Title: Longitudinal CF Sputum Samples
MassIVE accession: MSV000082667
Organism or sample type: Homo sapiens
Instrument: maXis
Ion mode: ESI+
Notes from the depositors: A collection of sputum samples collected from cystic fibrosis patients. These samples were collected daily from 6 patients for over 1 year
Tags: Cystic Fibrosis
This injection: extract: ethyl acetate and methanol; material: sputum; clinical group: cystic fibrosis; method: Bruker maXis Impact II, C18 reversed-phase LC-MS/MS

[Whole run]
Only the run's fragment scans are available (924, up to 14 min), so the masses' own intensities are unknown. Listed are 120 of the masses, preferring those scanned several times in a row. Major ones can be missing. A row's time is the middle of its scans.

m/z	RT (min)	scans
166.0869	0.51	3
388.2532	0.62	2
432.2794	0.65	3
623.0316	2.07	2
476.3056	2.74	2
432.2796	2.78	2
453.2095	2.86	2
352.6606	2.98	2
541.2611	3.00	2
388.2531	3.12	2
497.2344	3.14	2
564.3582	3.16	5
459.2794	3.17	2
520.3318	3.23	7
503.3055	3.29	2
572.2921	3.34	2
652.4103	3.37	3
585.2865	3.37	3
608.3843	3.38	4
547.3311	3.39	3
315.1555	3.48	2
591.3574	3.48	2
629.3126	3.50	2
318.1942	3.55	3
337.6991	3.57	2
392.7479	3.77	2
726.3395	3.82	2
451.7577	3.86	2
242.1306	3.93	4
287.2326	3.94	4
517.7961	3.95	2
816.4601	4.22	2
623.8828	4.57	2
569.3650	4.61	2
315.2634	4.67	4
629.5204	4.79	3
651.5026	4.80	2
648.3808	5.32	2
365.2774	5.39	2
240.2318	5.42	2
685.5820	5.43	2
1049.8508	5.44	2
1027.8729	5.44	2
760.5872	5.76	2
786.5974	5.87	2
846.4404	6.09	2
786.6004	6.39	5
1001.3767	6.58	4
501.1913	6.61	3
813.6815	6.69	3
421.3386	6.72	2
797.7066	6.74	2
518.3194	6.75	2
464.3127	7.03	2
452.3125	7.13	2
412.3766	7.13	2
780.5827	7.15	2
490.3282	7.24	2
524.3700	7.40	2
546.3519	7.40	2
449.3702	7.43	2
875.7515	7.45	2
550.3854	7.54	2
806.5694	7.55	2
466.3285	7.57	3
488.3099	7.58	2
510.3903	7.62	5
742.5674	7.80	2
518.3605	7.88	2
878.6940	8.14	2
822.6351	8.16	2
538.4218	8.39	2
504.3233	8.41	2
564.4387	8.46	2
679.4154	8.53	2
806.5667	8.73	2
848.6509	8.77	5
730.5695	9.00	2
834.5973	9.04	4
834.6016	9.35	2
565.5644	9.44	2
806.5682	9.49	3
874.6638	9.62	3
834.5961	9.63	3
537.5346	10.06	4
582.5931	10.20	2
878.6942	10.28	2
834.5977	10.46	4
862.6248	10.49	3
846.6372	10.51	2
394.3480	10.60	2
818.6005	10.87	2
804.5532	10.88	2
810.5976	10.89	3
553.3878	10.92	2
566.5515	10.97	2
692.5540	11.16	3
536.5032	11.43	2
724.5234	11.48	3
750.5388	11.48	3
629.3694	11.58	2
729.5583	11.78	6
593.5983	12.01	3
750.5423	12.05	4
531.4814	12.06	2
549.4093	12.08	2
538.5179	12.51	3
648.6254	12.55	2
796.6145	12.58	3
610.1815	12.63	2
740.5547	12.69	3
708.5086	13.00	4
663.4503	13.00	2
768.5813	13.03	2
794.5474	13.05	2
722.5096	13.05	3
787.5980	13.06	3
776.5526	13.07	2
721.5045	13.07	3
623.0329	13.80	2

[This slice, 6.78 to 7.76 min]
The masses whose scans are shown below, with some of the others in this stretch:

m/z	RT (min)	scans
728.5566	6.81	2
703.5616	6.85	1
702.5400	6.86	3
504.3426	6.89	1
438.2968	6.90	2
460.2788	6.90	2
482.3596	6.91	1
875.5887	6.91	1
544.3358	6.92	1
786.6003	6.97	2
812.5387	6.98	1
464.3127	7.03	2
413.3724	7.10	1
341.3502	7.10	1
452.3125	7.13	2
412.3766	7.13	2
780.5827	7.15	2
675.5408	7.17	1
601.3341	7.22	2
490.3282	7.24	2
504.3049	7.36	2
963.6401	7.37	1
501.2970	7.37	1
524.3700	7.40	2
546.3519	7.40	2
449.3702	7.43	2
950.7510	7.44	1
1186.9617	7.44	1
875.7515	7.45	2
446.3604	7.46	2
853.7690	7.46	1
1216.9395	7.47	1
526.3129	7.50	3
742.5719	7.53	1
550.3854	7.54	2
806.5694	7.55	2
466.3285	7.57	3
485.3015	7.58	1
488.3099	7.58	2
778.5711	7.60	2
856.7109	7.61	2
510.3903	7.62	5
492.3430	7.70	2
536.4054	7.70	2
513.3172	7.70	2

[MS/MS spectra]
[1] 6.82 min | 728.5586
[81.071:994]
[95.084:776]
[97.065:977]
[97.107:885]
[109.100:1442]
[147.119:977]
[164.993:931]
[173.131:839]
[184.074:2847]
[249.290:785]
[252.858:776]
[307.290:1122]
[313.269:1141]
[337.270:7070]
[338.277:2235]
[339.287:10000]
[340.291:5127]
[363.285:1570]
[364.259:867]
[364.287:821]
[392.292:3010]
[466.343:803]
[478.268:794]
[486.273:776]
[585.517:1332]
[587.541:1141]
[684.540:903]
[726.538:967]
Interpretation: Tentative composition C41H79NO7P+.

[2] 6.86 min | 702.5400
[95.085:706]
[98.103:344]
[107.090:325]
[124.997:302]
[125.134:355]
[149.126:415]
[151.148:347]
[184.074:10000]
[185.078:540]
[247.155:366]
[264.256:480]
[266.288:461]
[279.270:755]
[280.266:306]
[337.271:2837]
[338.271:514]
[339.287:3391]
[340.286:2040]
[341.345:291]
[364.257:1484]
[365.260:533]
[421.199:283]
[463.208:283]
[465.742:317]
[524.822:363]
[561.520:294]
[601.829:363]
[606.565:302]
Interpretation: Ion formula C39H77NO7P+; adduct and structure open. Class: Glycerophospholipids. This scan alone may not settle the call.
Assigned peaks: m/z 95.085 C7H11+

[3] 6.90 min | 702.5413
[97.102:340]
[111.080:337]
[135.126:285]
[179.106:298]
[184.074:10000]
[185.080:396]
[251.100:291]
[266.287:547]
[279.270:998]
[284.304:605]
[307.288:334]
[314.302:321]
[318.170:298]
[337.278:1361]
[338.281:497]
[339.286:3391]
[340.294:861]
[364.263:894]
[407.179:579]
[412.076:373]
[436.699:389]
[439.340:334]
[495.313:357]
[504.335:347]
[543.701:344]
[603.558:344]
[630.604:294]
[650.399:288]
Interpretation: Ion formula C39H77NO7P+; adduct and structure open. This scan alone may not settle the call.

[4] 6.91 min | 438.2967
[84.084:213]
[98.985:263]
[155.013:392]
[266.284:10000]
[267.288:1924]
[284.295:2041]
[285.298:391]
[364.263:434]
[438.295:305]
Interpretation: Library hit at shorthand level: LPE O-16:1 | C21H44NO6P | [M+H]+.
Assigned peaks: m/z 266.284 C18H36N+; m/z 284.295 C18H38NO+; m/z 438.295 C21H45NO6P+ precursor

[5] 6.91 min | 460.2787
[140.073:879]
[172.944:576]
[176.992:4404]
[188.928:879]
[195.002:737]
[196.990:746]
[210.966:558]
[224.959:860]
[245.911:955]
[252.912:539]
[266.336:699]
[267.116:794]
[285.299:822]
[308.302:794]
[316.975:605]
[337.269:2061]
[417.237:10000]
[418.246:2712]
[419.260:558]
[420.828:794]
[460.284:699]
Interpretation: Elutes with scan 4, and the two masses fit one molecule, C21H44NO6P, as [M+H]+ there and [M+Na]+ here. The ion is then C21H44NNaO6P+.
Assigned peaks: m/z 176.992 C3H7NaO5P+; m/z 195.002 C3H9NaO6P+; m/z 417.237 C19H39NaO6P+; m/z 460.284 C21H44NNaO6P+ precursor

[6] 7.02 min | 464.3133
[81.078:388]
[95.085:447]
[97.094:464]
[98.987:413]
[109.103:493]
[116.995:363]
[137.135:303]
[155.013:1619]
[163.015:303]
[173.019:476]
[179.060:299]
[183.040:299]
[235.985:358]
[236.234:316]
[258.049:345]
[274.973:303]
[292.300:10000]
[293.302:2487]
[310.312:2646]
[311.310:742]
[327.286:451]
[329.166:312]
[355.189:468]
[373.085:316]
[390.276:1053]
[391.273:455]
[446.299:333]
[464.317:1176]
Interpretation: Ion formula C23H47NO6P+; adduct and structure open. This scan alone may not settle the call.
Assigned peaks: m/z 95.085 C7H11+; m/z 292.300 C20H38N+; m/z 390.276 C20H41NO4P+; m/z 464.317 C23H47NO6P+ precursor

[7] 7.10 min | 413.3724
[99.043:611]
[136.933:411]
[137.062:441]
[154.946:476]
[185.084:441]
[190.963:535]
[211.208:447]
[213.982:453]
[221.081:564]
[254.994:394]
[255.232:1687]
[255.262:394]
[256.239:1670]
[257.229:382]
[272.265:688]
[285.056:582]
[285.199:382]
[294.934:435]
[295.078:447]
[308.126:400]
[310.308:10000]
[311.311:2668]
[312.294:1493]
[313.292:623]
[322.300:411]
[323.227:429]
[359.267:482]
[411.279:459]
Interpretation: Tentative composition C24H49N2O3+.

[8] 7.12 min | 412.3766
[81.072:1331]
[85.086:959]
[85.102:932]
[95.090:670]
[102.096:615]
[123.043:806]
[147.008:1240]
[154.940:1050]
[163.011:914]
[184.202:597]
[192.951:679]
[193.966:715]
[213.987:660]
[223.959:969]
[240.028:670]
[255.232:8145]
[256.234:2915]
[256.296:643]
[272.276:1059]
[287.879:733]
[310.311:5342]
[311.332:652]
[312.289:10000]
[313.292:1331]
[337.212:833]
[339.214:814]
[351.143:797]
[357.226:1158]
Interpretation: Tentative composition C25H50NO3+.
Assigned peaks: m/z 123.043 C7H7O2+; m/z 255.232 C16H31O2+; m/z 310.311 C20H40NO+; m/z 312.289 C19H38NO2+

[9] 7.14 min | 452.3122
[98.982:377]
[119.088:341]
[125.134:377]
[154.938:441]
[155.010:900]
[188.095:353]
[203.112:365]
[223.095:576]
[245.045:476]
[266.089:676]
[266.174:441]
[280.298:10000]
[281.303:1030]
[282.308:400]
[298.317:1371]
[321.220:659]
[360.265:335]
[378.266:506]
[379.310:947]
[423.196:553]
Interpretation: Tentative composition C22H47NO6P+. This scan alone may not settle the call.

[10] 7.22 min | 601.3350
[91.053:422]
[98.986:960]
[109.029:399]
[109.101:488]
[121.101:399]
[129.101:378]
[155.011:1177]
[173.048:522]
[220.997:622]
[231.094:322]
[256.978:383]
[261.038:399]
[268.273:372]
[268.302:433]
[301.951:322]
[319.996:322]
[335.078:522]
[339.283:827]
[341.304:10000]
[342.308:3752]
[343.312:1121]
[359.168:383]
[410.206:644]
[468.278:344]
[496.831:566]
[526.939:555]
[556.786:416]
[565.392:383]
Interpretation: Probably LPI 18:0, C27H53O12P, as [M+H]+. This scan alone may not settle the call.
Assigned peaks: m/z 109.101 C8H13+; m/z 155.011 C3H8O5P+; m/z 341.304 C21H41O3+

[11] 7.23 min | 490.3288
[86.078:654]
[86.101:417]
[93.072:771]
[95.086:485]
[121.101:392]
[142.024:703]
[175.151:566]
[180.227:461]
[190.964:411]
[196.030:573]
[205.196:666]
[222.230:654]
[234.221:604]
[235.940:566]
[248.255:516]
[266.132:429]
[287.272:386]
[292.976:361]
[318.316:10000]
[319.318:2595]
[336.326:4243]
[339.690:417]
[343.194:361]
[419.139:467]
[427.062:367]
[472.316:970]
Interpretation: Probably LPE O-20:3, C25H48NO6P, as [M+H]+.
Assigned peaks: m/z 95.086 C7H11+; m/z 234.221 C16H28N+; m/z 318.316 C22H40N+; m/z 336.326 C22H42NO+

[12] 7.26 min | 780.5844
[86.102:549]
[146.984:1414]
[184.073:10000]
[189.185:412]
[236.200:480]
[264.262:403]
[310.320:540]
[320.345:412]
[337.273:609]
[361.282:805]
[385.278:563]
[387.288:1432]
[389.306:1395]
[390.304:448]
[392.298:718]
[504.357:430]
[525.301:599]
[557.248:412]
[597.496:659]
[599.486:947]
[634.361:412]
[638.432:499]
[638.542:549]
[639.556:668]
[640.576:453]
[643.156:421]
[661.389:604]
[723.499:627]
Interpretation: Tentative composition C45H83NO7P+.
Assigned peaks: m/z 146.984 C4H4O4P+; m/z 189.185 C11H25O2+; m/z 236.200 C15H26NO+; m/z 337.273 C21H37O3+; m/z 387.288 C25H39O3+; m/z 389.306 C25H41O3+; m/z 640.576 C39H79NO3P+

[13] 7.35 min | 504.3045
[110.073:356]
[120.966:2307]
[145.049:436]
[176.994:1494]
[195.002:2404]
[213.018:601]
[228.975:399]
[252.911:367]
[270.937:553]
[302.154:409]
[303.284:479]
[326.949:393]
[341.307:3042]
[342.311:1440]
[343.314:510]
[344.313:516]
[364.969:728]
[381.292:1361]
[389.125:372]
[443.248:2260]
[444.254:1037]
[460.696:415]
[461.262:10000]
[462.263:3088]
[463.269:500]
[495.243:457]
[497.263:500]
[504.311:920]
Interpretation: Ion formula C23H48NNaO7P+; adduct and structure open. This scan alone may not settle the call.

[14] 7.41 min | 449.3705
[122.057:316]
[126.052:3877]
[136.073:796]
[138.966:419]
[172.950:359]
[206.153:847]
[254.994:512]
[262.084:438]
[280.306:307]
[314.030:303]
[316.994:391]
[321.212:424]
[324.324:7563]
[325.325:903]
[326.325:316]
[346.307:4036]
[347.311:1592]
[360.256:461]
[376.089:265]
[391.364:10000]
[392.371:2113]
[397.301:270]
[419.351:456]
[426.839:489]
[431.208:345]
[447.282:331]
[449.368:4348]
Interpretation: [M+Na]+ of C25H50N2O3; a weak lead is carboxymethyl-dimethyl-[3-(octadecanoylamino)propyl]azanium, CCCCCCCCCCCCCCCCCC(=O)NCCC[N+](C)(C)CC(=O)[O-] or something close to it. This scan alone may not settle the call.
Assigned peaks: m/z 126.052 C4H9NNaO2+; m/z 136.073 C6H11NNaO+; m/z 206.153 C13H20NO+; m/z 346.307 C21H41NNaO+; m/z 391.364 C23H48N2NaO+; m/z 449.368 C25H50N2NaO3+ precursor

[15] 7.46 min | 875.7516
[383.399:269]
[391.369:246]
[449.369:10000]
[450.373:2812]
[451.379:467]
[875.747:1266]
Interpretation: Appears at about the same time as scan 14, and together they fit one molecule, C25H50N2O3, as [M+Na]+ there and [2M+Na]+ here. The ion is then C50H100N4NaO6+.

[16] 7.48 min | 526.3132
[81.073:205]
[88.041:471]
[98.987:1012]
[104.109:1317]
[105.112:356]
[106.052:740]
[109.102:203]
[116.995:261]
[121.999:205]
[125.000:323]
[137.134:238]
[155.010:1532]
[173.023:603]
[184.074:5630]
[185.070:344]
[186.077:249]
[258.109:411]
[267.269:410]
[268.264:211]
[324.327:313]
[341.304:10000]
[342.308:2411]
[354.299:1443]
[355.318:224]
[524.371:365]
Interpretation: A weak lead: LPS 18:0, C24H48NO9P, [M+H]+.
Assigned peaks: m/z 155.010 C3H8O5P+; m/z 267.269 C18H35O+; m/z 341.304 C21H41O3+; m/z 354.299 C21H40NO3+

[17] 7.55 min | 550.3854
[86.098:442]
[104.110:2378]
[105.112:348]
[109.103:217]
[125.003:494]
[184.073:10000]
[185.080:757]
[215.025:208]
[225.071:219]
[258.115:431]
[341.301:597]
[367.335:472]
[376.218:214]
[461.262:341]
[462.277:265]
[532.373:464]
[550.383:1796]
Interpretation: Probably LPC 20:1, C28H56NO7P, as [M+H]+.
Assigned peaks: m/z 185.080 C9H13O4+; m/z 367.335 C27H43+; m/z 550.383 C28H57NO7P+ precursor

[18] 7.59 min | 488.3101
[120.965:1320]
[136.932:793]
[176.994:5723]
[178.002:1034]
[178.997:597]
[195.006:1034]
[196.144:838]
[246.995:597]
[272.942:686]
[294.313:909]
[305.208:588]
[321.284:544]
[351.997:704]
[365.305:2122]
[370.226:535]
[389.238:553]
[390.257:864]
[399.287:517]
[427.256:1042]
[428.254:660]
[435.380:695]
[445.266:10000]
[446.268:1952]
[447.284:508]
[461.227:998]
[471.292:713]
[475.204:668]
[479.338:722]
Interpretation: Ion formula C23H48NNaO6P+; adduct and structure open. This scan alone may not settle the call.

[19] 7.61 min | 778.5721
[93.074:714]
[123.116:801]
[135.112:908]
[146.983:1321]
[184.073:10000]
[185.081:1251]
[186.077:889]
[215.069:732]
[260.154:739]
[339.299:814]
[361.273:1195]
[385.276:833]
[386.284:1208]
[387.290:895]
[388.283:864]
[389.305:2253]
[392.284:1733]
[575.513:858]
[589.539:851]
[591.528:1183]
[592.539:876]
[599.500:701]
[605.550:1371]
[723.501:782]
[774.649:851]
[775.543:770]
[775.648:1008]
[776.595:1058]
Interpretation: Tentative composition C45H81NO7P+. Class: Glycerophospholipids.
Assigned peaks: m/z 123.116 C9H15+; m/z 146.983 C4H4O4P+; m/z 185.081 C9H13O4+; m/z 215.069 C6H16O6P+; m/z 361.273 C23H37O3+; m/z 386.284 C28H36N+; m/z 387.290 C25H39O3+; m/z 388.283 C24H38NO3+; m/z 389.305 C25H41O3+; m/z 605.550 C39H73O4+

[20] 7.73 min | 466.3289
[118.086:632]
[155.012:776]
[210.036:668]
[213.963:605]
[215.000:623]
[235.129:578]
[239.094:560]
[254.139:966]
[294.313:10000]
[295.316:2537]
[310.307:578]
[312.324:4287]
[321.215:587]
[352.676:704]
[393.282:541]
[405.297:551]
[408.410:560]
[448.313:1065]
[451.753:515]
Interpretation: Ion formula C23H49NO6P+; adduct and structure open. This scan alone may not settle the call.

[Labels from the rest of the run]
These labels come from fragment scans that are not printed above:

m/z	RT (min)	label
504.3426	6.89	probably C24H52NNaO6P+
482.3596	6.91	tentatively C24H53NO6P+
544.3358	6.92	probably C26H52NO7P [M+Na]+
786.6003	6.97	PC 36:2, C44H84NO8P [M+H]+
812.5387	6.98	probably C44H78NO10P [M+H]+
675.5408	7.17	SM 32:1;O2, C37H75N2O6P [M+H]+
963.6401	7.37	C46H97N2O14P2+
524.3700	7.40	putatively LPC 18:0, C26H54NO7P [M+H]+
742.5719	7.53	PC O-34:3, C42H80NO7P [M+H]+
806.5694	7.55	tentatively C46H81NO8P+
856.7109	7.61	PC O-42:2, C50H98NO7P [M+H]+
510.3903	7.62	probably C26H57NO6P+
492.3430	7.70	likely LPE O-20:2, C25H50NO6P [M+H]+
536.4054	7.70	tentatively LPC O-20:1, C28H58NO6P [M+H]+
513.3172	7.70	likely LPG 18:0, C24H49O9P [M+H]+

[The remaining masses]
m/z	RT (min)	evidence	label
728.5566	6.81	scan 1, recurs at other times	tentatively C41H79NO7P+ (perhaps background, or a peak's tail)
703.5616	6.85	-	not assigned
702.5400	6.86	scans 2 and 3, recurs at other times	probably C39H77NO7P+ (perhaps background, or a peak's tail)
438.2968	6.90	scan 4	putatively LPE O-16:1, C21H44NO6P [M+H]+
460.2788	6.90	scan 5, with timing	probably [M+Na]+ of the molecule that gives 438.2968 (putatively LPE O-16:1)
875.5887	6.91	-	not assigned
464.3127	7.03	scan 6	probably C23H47NO6P+
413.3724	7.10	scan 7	tentatively C24H49N2O3+
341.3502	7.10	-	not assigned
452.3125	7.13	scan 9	tentatively C22H47NO6P+
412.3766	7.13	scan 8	tentatively C25H50NO3+
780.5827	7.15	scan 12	tentatively C45H83NO7P+
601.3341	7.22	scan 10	likely LPI 18:0, C27H53O12P [M+H]+
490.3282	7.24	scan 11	likely LPE O-20:3, C25H48NO6P [M+H]+
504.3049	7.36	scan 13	probably C23H48NNaO7P+
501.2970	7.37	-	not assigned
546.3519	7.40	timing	probably [M+Na]+ of the molecule that gives 524.3700 (putatively LPC 18:0)
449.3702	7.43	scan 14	tentatively carboxymethyl-dimethyl-[3-(octadecanoylamino)propyl]azanium or an isomer, C25H50N2O3 [M+Na]+, usually a lab contaminant
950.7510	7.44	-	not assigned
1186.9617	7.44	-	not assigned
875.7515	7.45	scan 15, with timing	probably [2M+Na]+ of the molecule that gives 449.3702 (C25H50N2O3), usually a lab contaminant
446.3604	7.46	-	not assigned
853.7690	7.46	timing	probably [2M+H]+ of the molecule that gives 449.3702 (C25H50N2O3), usually a lab contaminant
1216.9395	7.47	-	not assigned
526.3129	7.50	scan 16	tentatively LPS 18:0, C24H48NO9P [M+H]+
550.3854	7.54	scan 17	likely LPC 20:1, C28H56NO7P [M+H]+
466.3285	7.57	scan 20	probably C23H49NO6P+
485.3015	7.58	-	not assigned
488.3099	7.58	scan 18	probably C23H48NNaO6P+
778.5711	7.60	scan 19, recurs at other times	tentatively C45H81NO7P+ (perhaps background, or a peak's tail)

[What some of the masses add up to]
- At 6.90 min, 2 masses probably come from one molecule, putatively LPE O-16:1 (C21H44NO6P): 438.2968 [M+H]+ and 460.2788 [M+Na]+.
- At 7.40 min, 2 masses probably come from one molecule, putatively LPC 18:0 (C26H54NO7P): 524.3700 [M+H]+ and 546.3519 [M+Na]+.
- At 7.43 min, 3 masses probably come from one molecule, tentatively carboxymethyl-dimethyl-[3-(octadecanoylamino)propyl]azanium or an isomer (C25H50N2O3), usually a lab contaminant: 449.3702 [M+Na]+, 853.7690 [2M+H]+ and 875.7515 [2M+Na]+.